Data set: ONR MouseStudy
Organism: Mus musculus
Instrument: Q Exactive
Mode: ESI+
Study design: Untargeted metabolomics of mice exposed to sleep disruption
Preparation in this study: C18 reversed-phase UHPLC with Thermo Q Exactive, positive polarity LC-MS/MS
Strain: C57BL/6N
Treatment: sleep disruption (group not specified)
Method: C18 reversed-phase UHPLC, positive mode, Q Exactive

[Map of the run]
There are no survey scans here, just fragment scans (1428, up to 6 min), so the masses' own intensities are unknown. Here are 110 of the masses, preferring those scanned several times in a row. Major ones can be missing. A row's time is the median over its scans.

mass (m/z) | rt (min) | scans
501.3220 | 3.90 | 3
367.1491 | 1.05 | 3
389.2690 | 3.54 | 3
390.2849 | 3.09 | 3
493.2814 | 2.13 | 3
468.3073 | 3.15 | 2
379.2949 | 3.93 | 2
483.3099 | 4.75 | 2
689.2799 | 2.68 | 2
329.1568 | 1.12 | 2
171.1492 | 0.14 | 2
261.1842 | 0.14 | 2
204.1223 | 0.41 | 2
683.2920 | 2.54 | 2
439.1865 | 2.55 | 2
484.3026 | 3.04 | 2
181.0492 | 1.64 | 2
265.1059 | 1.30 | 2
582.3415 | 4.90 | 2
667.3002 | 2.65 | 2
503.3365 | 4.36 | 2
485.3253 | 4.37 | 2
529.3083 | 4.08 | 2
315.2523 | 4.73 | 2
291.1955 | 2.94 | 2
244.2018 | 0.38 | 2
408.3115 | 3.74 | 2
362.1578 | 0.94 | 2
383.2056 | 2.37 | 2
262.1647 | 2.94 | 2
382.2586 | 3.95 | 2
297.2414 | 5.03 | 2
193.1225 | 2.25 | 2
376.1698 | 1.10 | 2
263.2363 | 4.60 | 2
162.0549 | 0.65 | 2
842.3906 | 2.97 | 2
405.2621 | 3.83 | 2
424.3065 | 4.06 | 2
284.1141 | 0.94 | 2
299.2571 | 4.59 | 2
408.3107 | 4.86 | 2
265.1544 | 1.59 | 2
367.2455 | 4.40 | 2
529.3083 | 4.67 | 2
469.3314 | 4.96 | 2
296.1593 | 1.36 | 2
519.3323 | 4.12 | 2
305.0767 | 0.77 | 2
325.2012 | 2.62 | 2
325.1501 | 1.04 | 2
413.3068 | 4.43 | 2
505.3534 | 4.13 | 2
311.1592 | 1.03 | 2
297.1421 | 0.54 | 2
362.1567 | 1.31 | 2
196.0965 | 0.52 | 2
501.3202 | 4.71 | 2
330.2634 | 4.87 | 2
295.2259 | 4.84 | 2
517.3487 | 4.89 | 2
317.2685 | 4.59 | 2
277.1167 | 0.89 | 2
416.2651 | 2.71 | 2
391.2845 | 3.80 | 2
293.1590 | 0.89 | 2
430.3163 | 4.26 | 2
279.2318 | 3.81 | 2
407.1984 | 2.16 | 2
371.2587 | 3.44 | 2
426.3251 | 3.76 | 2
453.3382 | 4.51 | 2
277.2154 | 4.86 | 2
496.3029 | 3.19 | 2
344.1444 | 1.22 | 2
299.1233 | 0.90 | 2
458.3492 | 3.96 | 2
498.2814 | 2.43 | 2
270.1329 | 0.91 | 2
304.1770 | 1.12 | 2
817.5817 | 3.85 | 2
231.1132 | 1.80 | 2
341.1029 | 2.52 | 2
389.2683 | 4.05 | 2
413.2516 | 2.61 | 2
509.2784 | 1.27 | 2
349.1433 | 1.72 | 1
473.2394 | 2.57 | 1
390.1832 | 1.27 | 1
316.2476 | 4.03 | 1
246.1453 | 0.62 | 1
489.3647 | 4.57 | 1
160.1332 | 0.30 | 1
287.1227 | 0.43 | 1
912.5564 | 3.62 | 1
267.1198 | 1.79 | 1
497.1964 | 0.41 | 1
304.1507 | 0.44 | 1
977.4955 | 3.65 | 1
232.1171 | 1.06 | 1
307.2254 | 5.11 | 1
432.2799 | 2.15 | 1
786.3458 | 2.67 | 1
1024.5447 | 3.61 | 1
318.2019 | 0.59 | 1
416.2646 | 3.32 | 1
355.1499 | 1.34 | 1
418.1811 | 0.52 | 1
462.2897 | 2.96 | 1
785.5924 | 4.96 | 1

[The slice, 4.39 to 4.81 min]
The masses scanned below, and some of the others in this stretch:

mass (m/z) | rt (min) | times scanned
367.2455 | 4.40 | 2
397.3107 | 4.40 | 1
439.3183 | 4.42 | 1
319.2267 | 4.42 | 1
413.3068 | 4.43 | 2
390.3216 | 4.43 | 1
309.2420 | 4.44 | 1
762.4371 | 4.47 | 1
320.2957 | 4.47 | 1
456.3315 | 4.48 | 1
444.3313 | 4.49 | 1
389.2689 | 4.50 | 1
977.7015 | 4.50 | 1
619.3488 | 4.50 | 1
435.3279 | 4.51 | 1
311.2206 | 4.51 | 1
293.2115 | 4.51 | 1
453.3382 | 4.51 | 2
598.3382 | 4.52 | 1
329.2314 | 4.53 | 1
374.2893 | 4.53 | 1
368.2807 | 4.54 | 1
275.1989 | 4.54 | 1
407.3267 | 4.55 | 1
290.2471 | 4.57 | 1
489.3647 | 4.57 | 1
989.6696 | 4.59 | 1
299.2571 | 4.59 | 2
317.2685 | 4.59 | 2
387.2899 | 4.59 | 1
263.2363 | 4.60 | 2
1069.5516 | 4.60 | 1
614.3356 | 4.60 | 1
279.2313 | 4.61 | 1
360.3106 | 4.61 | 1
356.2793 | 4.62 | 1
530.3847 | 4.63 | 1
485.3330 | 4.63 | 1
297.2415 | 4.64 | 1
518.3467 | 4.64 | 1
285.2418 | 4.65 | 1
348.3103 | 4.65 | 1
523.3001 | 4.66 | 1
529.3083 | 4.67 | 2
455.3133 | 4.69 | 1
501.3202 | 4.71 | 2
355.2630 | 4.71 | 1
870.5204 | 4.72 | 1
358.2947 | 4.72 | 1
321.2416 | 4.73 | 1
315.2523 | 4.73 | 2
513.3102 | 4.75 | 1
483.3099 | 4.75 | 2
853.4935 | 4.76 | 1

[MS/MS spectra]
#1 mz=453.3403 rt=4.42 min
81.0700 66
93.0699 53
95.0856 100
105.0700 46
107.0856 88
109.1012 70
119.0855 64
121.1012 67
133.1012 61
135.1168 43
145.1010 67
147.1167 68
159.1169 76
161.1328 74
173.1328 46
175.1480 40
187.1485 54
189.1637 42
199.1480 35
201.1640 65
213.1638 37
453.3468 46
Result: Formula only (level 4): ion C27H49O3S+; adduct uncertain.
Peaks: 81.0700 C6H9+ | 93.0699 C7H9+ | 95.0856 C7H11+ | 105.0700 C8H9+ | 107.0856 C8H11+ | 109.1012 C8H13+ | 119.0855 C9H11+ | 135.1168 C10H15+ | 145.1010 C11H13+ | 147.1167 C11H15+ | 159.1169 C12H15+ | 161.1328 C12H17+ | 173.1328 C13H17+ | 175.1480 C13H19+ | 187.1485 C14H19+ | 189.1637 C14H21+ | 199.1480 C15H19+ | 201.1640 C15H21+ | 213.1638 C16H21+

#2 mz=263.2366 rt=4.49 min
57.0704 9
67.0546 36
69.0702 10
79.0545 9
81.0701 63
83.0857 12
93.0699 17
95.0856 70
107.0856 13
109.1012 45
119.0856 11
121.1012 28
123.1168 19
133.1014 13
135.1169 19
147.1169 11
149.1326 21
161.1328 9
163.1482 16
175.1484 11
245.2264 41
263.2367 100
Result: The ion is C18H31O+. (p = 1.00).
Peaks: 57.0704 C4H9+ | 67.0546 C5H7+ loss of C13H24O | 69.0702 C5H9+ loss of C13H22O | 79.0545 C6H7+ loss of C12H24O | 81.0701 C6H9+ loss of C12H22O | 83.0857 C6H11+ loss of C12H20O | 93.0699 C7H9+ loss of C11H22O | 95.0856 C7H11+ loss of C11H20O | 107.0856 C8H11+ loss of C10H20O | 109.1012 C8H13+ loss of C10H18O | 119.0856 C9H11+ loss of C9H20O | 123.1168 C9H15+ loss of C9H16O | 135.1169 C10H15+ loss of C8H16O | 147.1169 C11H15+ loss of C7H16O | 149.1326 C11H17+ loss of C7H14O | 161.1328 C12H17+ loss of C6H14O | 163.1482 C12H19+ loss of C6H12O | 175.1484 C13H19+ loss of C5H12O | 245.2264 C18H29+ loss of H2O | 263.2367 precursor

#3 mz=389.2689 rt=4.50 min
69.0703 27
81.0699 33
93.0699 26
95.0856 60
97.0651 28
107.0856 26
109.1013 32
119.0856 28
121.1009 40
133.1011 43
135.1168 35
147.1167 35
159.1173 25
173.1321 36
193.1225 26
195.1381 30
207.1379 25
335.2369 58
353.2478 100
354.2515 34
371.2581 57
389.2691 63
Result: Level 3: related to the [M+H-H2O]+ ion of ChenoDeoxyCholic acid, CC(CCC(=O)O)C1CCC2C3C(O)CC4CC(O)CCC4(C)C3CCC12C, with +O -H2 (+13.9793 Da). That gives C24H37O4+. The link is tentative.
Peaks: 69.0703 C5H9+ | 81.0699 C6H9+ | 93.0699 C7H9+ | 95.0856 C7H11+ | 97.0651 C6H9O+ | 107.0856 C8H11+ | 109.1013 C8H13+ | 119.0856 C9H11+ | 135.1168 C10H15+ | 147.1167 C11H15+ | 159.1173 C12H15+ | 173.1321 C13H17+ | 193.1225 C12H17O2+ loss of C12H20O2 | 195.1381 C12H19O2+ loss of C12H18O2 | 207.1379 C13H19O2+ loss of C11H18O2 | 335.2369 C24H31O+ loss of 3 H2O | 353.2478 C24H33O2+ loss of 2 H2O | 371.2581 C24H35O3+ loss of H2O | 389.2691 precursor

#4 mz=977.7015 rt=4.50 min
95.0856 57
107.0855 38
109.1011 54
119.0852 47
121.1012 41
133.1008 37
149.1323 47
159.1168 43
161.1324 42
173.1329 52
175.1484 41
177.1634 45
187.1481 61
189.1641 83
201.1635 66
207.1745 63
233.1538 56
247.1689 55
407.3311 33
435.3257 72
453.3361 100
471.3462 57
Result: Best ion formula, uncertain: C60H97O10+. (p = 0.70). Class: Prenol lipids.
Peaks: 95.0856 C7H11+ | 107.0855 C8H11+ | 109.1011 C8H13+ | 119.0852 C9H11+ | 149.1323 C11H17+ | 159.1168 C12H15+ | 161.1324 C12H17+ | 173.1329 C13H17+ | 175.1484 C13H19+ | 177.1634 C13H21+ | 187.1481 C14H19+ | 189.1641 C14H21+ | 201.1635 C15H21+ | 207.1745 C14H23O+ | 233.1538 C15H21O2+ | 247.1689 C16H23O2+ | 407.3311 C29H43O+ | 435.3257 C30H43O2+ | 453.3361 C30H45O3+ | 471.3462 C30H47O4+

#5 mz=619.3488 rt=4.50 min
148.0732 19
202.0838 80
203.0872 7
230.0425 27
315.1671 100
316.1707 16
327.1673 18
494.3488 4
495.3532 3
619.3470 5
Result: Likely Stercobilinogen, CCC1C(=O)NC(Cc2[nH]c(Cc3[nH]c(CC4NC(=O)C(C)C4CC)c(C)c3CCC(=O)O)c(CCC(=O)O)c2C)C1C (C33H48N4O6, [M+Na]+). (p = 0.76).
Peaks: 148.0732 C7H11NNaO+ | 619.3470 precursor
Structure candidates for C33H48N4O6 [M+Na]+, most likely first: Stercobilinogen, CCC1C(=O)NC(Cc2[nH]c(Cc3[nH]c(CC4NC(=O)C(C)C4CC)c(C)c3CCC(=O)O)c(CCC(=O)O)c2C)C1C (0.76) | something else (0.24)

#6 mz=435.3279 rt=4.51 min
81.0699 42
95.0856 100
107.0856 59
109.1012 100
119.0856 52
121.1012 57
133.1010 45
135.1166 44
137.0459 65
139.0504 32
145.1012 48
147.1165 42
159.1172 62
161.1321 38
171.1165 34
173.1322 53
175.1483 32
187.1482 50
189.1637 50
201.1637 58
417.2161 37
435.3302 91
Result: Small ions: 173.1322 C13H17+, 161.1321 C12H17+, 159.1172 C12H15+, 147.1165 C11H15+, 145.1012 C11H13+, 135.1166 C10H15+, 119.0856 C9H11+, 109.1012 C8H13+, 107.0856 C8H11+, 95.0856 C7H11+, 81.0699 C6H9+.

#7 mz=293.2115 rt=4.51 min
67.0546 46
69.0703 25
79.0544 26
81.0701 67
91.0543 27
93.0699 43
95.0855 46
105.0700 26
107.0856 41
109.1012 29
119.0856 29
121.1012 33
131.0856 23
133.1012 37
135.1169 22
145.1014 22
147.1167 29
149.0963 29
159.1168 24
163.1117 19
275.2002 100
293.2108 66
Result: The ion is C18H29O3+. (p = 1.00). Class: Fatty Acyls.
Peaks: 67.0546 C5H7+ | 69.0703 C5H9+ | 79.0544 C6H7+ | 81.0701 C6H9+ | 91.0543 C7H7+ | 93.0699 C7H9+ | 95.0855 C7H11+ loss of C11H18O3 | 105.0700 C8H9+ loss of C10H20O3 | 107.0856 C8H11+ loss of C10H18O3 | 109.1012 C8H13+ loss of C10H16O3 | 119.0856 C9H11+ loss of C9H18O3 | 131.0856 C10H11+ loss of C8H18O3 | 135.1169 C10H15+ loss of C8H14O3 | 145.1014 C11H13+ loss of C7H16O3 | 147.1167 C11H15+ loss of C7H14O3 | 149.0963 C10H13O+ loss of C8H16O2 | 159.1168 C12H15+ loss of C6H14O3 | 163.1117 C11H15O+ loss of C7H14O2 | 275.2002 C18H27O2+ loss of H2O | 293.2108 precursor

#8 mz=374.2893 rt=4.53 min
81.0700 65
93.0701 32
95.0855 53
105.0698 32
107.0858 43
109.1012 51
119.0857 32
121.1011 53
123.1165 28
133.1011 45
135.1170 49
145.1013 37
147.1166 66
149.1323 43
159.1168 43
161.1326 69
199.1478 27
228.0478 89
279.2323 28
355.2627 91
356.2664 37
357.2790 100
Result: Best ion formula, uncertain: C20H40NO5+. (p = 0.80).
Peaks: 81.0700 C6H9+ | 93.0701 C7H9+ | 95.0855 C7H11+ | 105.0698 C8H9+ | 107.0858 C8H11+ | 109.1012 C8H13+ | 119.0857 C9H11+ | 123.1165 C9H15+ | 135.1170 C10H15+ | 145.1013 C11H13+ | 147.1166 C11H15+ | 149.1323 C11H17+ | 159.1168 C12H15+ | 161.1326 C12H17+ | 199.1478 C15H19+ | 279.2323 C18H31O2+

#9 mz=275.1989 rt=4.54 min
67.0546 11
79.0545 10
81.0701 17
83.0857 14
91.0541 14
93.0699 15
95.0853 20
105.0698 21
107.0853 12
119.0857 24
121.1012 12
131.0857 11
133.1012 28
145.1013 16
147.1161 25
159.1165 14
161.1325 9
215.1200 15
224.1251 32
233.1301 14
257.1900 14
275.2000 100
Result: The ion is C18H27O2+. May be an in-source fragment. (p = 1.00).
Peaks: 67.0546 C5H7+ | 79.0545 C6H7+ loss of C12H20O2 | 81.0701 C6H9+ loss of C12H18O2 | 83.0857 C6H11+ loss of C12H16O2 | 91.0541 C7H7+ loss of C11H20O2 | 93.0699 C7H9+ loss of C11H18O2 | 95.0853 C7H11+ loss of C11H16O2 | 105.0698 C8H9+ loss of C10H18O2 | 107.0853 C8H11+ loss of C10H16O2 | 119.0857 C9H11+ loss of C9H16O2 | 131.0857 C10H11+ loss of C8H16O2 | 145.1013 C11H13+ loss of C7H14O2 | 147.1161 C11H15+ loss of C7H12O2 | 159.1165 C12H15+ loss of C6H12O2 | 161.1325 C12H17+ loss of C6H10O2 | 257.1900 C18H25O+ loss of H2O | 275.2000 precursor

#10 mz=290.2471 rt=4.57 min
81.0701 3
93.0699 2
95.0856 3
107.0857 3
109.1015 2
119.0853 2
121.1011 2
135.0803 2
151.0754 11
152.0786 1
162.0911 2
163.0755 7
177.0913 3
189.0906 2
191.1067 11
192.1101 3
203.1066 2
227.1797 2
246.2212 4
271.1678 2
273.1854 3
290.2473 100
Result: Small ions: 119.0853 C9H11+, 109.1015 C8H13+, 107.0857 C8H11+, 95.0856 C7H11+, 93.0699 C7H9+, 81.0701 C6H9+.

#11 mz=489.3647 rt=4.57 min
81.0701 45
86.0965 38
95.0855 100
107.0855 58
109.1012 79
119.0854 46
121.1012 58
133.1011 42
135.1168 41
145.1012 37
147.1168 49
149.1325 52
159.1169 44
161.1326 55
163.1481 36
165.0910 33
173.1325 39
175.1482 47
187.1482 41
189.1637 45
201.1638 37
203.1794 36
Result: Small ions: 173.1325 C13H17+, 163.1481 C12H19+, 161.1326 C12H17+, 159.1169 C12H15+, 149.1325 C11H17+, 147.1168 C11H15+, 145.1012 C11H13+, 135.1168 C10H15+, 119.0854 C9H11+, 109.1012 C8H13+, 107.0855 C8H11+, 95.0855 C7H11+, 86.0965 C5H12N+, 81.0701 C6H9+. Often a marker: 86.0965 (leucine or isoleucine immonium); isomers are possible. Ranked ion formulas (unconfirmed): C29H49N2O4+ 0.27.

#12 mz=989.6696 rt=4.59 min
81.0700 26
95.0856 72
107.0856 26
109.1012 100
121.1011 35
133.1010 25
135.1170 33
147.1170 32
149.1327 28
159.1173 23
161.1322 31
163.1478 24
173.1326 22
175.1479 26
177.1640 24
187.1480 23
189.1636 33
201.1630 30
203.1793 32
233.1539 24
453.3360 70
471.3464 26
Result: Small ions: 173.1326 C13H17+, 163.1478 C12H19+, 161.1322 C12H17+, 159.1173 C12H15+, 149.1327 C11H17+, 147.1170 C11H15+, 135.1170 C10H15+, 109.1012 C8H13+, 107.0856 C8H11+, 95.0856 C7H11+, 81.0700 C6H9+.

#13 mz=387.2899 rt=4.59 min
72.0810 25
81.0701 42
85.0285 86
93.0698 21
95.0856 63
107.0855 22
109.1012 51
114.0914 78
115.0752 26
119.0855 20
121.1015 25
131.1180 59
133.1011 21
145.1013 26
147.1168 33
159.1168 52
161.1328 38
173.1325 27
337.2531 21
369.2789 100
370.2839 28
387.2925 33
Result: [M+H-2H2O]+ of C25H42O5; probably Cholic Acid, Methyl Ester, COC(=O)CCC(C)C1CCC2C3C(O)CC4CC(O)CCC4(C)C3CC(O)C12C or a near isomer. (p = 0.75).
Peaks: 81.0701 C6H9+ | 85.0285 C4H5O2+ | 93.0698 C7H9+ | 95.0856 C7H11+ | 107.0855 C8H11+ | 109.1012 C8H13+ | 115.0752 C6H11O2+ | 119.0855 C9H11+ | 145.1013 C11H13+ | 147.1168 C11H15+ | 159.1168 C12H15+ | 161.1328 C12H17+ | 173.1325 C13H17+ | 337.2531 C24H33O+ | 369.2789 C25H37O2+ loss of H2O | 387.2925 precursor
Structure candidates for C25H42O5 [M+H-2H2O]+, most likely first: Cholic Acid, Methyl Ester, COC(=O)CCC(C)C1CCC2C3C(O)CC4CC(O)CCC4(C)C3CC(O)C12C (0.30) | something else (0.70)

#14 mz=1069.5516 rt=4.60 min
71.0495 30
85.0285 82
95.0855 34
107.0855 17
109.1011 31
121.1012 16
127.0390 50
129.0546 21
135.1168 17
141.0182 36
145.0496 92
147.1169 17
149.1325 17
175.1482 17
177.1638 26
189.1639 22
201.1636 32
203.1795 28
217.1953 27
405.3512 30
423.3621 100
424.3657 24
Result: [M+H]+ of C54H84O21; probably Soyasaponin bg, CC1=C(O)C(=O)CC(OC2CC(C)(C)CC3C4=CCC5C6(C)CCC(OC7OC(C(=O)O)C(O)C(O)C7OC7OC(CO)C(O)C(O)C7OC7OC(C)C(O)C(O)C7O)C(C)(CO)C6CCC5(C)C4(C)CCC23C)O1 or a near isomer. (p = 0.90).
Peaks: 71.0495 C4H7O+ | 85.0285 C4H5O2+ | 95.0855 C7H11+ | 107.0855 C8H11+ | 109.1011 C8H13+ | 127.0390 C6H7O3+ | 129.0546 C6H9O3+ | 135.1168 C10H15+ | 141.0182 C6H5O4+ | 145.0496 C6H9O4+ | 147.1169 C11H15+ | 149.1325 C11H17+ | 175.1482 C13H19+ | 177.1638 C13H21+ | 189.1639 C14H21+ | 201.1636 C15H21+ | 203.1795 C15H23+ | 217.1953 C16H25+ | 405.3512 C30H45+ | 423.3621 C30H47O+
Structure candidates, most likely first: Soyasaponin bg, CC1=C(O)C(=O)CC(OC2CC(C)(C)CC3C4=CCC5C6(C)CCC(OC7OC(C(=O)O)C(O)C(O)C7OC7OC(CO)C(O)C(O)C7OC7OC(C)C(O)C(O)C7O)C(C)(CO)C6CCC5(C)C4(C)CCC23C)O1 as [M+H]+ (0.21) | Primulic acid, CC1OC(OC2C(OC3CCC4(C)C(CCC5(C)C4CC=C4C6CC(C)(C)CCC6(CO)C(O)CC45C)C3(C)C)OC(C(=O)O)C(OC3OC(COC4OC(CO)C(O)C(O)C4O)C(O)C(O)C3O)C2O)C(O)C(O)C1O as [M+H-2H2O]+ (0.03) | something else (0.76)

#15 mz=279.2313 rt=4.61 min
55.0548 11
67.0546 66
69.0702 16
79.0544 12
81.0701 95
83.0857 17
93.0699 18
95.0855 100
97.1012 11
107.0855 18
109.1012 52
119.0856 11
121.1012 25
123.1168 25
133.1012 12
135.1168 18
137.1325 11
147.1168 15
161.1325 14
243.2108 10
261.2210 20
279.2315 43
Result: The ion is C18H31O2+. (p = 1.00). Class: Fatty Acyls.
Peaks: 55.0548 C4H7+ | 67.0546 C5H7+ | 69.0702 C5H9+ | 79.0544 C6H7+ | 81.0701 C6H9+ loss of C12H22O2 | 83.0857 C6H11+ loss of C12H20O2 | 93.0699 C7H9+ loss of C11H22O2 | 95.0855 C7H11+ loss of C11H20O2 | 97.1012 C7H13+ loss of C11H18O2 | 107.0855 C8H11+ loss of C10H20O2 | 109.1012 C8H13+ loss of C10H18O2 | 119.0856 C9H11+ loss of C9H20O2 | 123.1168 C9H15+ loss of C9H16O2 | 135.1168 C10H15+ loss of C8H16O2 | 137.1325 C10H17+ loss of C8H14O2 | 147.1168 C11H15+ loss of C7H16O2 | 161.1325 C12H17+ loss of C6H14O2 | 243.2108 C18H27+ loss of 2 H2O | 261.2210 C18H29O+ loss of H2O | 279.2315 precursor

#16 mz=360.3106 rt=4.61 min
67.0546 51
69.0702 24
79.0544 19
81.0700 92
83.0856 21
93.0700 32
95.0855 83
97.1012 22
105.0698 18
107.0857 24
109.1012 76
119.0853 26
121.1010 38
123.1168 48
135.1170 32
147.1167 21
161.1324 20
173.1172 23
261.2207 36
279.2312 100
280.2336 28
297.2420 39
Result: C20H42NO4+; most likely C20H38O4 as [M+NH4]+. No structure assigned. (p = 0.88).
Peaks: 67.0546 C5H7+ | 69.0702 C5H9+ | 79.0544 C6H7+ | 81.0700 C6H9+ | 83.0856 C6H11+ | 93.0700 C7H9+ | 95.0855 C7H11+ | 97.1012 C7H13+ | 105.0698 C8H9+ | 107.0857 C8H11+ | 109.1012 C8H13+ | 119.0853 C9H11+ | 123.1168 C9H15+ | 135.1170 C10H15+ | 147.1167 C11H15+ | 161.1324 C12H17+ | 173.1172 C9H17O3+ loss of C11H25NO | 261.2207 C18H29O+ | 279.2312 C18H31O2+ | 297.2420 C18H33O3+

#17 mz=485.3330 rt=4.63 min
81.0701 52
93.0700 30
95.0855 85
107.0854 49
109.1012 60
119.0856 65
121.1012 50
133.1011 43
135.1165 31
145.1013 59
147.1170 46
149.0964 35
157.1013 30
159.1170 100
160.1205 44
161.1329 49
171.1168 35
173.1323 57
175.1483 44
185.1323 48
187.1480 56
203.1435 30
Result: Small ions: 173.1323 C13H17+, 171.1168 C13H15+, 161.1329 C12H17+, 159.1170 C12H15+, 157.1013 C12H13+, 147.1170 C11H15+, 145.1013 C11H13+, 135.1165 C10H15+, 119.0856 C9H11+, 109.1012 C8H13+, 107.0854 C8H11+, 95.0855 C7H11+, 93.0700 C7H9+, 81.0701 C6H9+. Ranked ion formulas (unconfirmed): C23H49O10+ 0.14.

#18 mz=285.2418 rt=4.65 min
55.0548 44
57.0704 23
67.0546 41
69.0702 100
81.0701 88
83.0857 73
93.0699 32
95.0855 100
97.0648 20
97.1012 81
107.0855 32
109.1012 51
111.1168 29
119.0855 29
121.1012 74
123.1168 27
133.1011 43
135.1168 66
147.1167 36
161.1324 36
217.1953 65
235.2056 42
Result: The ion is C17H33O3+. (p = 1.00). Class: Fatty Acyls.
Peaks: 55.0548 C4H7+ | 57.0704 C4H9+ | 67.0546 C5H7+ | 69.0702 C5H9+ | 81.0701 C6H9+ | 83.0857 C6H11+ | 93.0699 C7H9+ | 95.0855 C7H11+ loss of C10H22O3 | 97.0648 C6H9O+ loss of C11H24O2 | 97.1012 C7H13+ loss of C10H20O3 | 107.0855 C8H11+ | 109.1012 C8H13+ loss of C9H20O3 | 111.1168 C8H15+ loss of C9H18O3 | 119.0855 C9H11+ | 123.1168 C9H15+ loss of C8H18O3 | 135.1168 C10H15+ | 147.1167 C11H15+ | 217.1953 C16H25+ | 235.2056 C16H27O+

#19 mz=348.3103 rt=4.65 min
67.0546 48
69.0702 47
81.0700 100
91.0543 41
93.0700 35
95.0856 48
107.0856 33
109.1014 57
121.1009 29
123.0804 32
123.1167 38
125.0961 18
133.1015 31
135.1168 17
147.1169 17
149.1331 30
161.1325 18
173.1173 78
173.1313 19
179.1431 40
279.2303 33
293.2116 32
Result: Ranked ion formulas (unconfirmed): C19H42NO4+ 0.65. If right, neutral C19H38O4, [M+NH4]+. Under C19H42NO4+: fragment formulas: 179.1431 C12H19O+, 173.1313 C13H17+, 173.1173 C9H17O3+, 161.1325 C12H17+, 149.1331 C11H17+, 147.1169 C11H15+, 135.1168 C10H15+, 125.0961 C8H13O+, 123.1167 C9H15+, 123.0804 C8H11O+, 109.1014 C8H13+, 107.0856 C8H11+, 95.0856 C7H11+, 93.0700 C7H9+, 91.0543 C7H7+, 81.0700 C6H9+, 69.0702 C5H9+, 67.0546 C5H7+.

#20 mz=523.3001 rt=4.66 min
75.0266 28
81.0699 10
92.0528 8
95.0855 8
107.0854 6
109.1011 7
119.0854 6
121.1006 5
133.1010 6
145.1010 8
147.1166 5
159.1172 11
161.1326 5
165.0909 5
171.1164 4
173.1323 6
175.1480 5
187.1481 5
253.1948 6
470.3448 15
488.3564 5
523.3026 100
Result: C30H44NaO6+; most likely C30H44O6 as [M+Na]+. No structure assigned. This ion alone may not settle the call. (p = 0.91).
Peaks: 81.0699 C6H9+ | 95.0855 C7H11+ | 107.0854 C8H11+ | 109.1011 C8H13+ | 119.0854 C9H11+ | 145.1010 C11H13+ | 147.1166 C11H15+ | 159.1172 C12H15+ | 161.1326 C12H17+ | 165.0909 C10H13O2+ | 171.1164 C13H15+ | 173.1323 C13H17+ | 175.1480 C13H19+ | 187.1481 C14H19+ | 253.1948 C19H25+ | 523.3026 precursor

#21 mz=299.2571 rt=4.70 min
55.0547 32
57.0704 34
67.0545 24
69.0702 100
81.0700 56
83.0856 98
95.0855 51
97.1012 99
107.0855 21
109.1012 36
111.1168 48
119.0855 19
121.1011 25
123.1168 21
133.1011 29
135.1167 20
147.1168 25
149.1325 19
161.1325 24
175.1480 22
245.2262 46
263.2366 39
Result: The ion is C18H35O3+. (p = 1.00).
Peaks: 55.0547 C4H7+ | 57.0704 C4H9+ | 67.0545 C5H7+ | 69.0702 C5H9+ | 81.0700 C6H9+ | 83.0856 C6H11+ | 95.0855 C7H11+ | 97.1012 C7H13+ | 107.0855 C8H11+ | 109.1012 C8H13+ loss of C10H22O3 | 111.1168 C8H15+ loss of C10H20O3 | 119.0855 C9H11+ | 123.1168 C9H15+ loss of C9H20O3 | 135.1167 C10H15+ | 147.1168 C11H15+ | 149.1325 C11H17+ | 161.1325 C12H17+ | 245.2262 C18H29+ loss of 3 H2O | 263.2366 C18H31O+ loss of 2 H2O

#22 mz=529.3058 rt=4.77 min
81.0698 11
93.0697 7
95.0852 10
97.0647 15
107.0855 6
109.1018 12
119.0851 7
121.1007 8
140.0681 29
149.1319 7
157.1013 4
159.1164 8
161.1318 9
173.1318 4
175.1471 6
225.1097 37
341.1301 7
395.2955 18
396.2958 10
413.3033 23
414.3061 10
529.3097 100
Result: Small ions: 159.1164 C12H15+, 157.1013 C12H13+, 119.0851 C9H11+, 109.1018 C8H13+, 107.0855 C8H11+, 95.0852 C7H11+, 93.0697 C7H9+, 81.0698 C6H9+. Ranked ion formulas (unconfirmed): C25H45N4O6S+ 0.18.

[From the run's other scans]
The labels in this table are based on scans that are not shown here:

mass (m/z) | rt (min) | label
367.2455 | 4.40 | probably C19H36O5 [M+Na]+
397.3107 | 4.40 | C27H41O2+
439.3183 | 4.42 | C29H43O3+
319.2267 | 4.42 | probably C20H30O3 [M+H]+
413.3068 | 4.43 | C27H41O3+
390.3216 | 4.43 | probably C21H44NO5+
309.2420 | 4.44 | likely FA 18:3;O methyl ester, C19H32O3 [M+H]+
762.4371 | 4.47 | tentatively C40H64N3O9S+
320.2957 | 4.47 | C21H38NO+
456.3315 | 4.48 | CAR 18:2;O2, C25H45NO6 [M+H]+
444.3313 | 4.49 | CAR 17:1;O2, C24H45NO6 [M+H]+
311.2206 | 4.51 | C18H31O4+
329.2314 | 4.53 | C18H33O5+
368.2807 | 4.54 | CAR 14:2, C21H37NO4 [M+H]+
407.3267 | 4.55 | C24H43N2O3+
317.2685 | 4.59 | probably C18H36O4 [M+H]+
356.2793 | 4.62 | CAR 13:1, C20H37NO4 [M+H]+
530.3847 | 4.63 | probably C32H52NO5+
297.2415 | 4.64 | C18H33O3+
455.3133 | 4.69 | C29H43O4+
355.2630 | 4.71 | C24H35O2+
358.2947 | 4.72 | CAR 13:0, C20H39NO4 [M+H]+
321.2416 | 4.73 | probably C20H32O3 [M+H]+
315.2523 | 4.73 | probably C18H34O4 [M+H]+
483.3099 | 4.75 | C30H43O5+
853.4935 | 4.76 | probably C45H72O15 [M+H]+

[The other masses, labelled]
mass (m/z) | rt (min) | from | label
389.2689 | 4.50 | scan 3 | C24H37O4+
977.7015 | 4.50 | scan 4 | tentatively C60H97O10+
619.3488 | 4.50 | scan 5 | likely Stercobilinogen, C33H48N4O6 [M+Na]+
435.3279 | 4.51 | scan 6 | not assigned
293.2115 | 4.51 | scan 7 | C18H29O3+
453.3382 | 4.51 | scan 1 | C27H49O3S+
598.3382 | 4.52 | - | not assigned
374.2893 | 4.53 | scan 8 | tentatively C20H40NO5+
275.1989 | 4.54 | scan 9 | C18H27O2+
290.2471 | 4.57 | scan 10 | not assigned
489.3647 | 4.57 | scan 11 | not assigned
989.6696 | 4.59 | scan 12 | not assigned
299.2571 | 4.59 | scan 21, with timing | probably [M+H-H2O]+ of the molecule that gives 317.2685 (C18H36O4)
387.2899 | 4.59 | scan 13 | likely Cholic Acid, Methyl Ester or an isomer, C25H42O5 [M+H-2H2O]+
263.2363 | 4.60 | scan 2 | C18H31O+
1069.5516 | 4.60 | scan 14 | likely Soyasaponin bg or an isomer, C54H84O21 [M+H]+
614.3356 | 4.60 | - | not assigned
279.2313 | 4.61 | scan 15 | C18H31O2+
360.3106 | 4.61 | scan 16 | probably C20H38O4 [M+NH4]+
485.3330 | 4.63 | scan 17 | not assigned
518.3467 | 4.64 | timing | probably [M+NH4]+ of the molecule that gives 523.3001 (C30H44O6)
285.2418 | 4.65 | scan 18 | C17H33O3+
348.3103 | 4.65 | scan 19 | not assigned
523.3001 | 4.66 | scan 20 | probably C30H44O6 [M+Na]+
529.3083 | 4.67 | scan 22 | not assigned
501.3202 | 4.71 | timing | probably [M+H]+ of the molecule that gives 523.3001 (C30H44O6)
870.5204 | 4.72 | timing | probably [M+NH4]+ of the molecule that gives 853.4935 (C45H72O15)
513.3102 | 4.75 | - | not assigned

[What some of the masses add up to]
- At 4.59 min, 2 masses probably come from one molecule, C18H36O4: 317.2685 [M+H]+ and 299.2571 [M+H-H2O]+.
- At 4.66 min, 3 masses probably come from one molecule, C30H44O6: 523.3001 [M+Na]+, 501.3202 [M+H]+ and 518.3467 [M+NH4]+.
- At 4.76 min, 2 masses probably come from one molecule, C45H72O15: 853.4935 [M+H]+ and 870.5204 [M+NH4]+.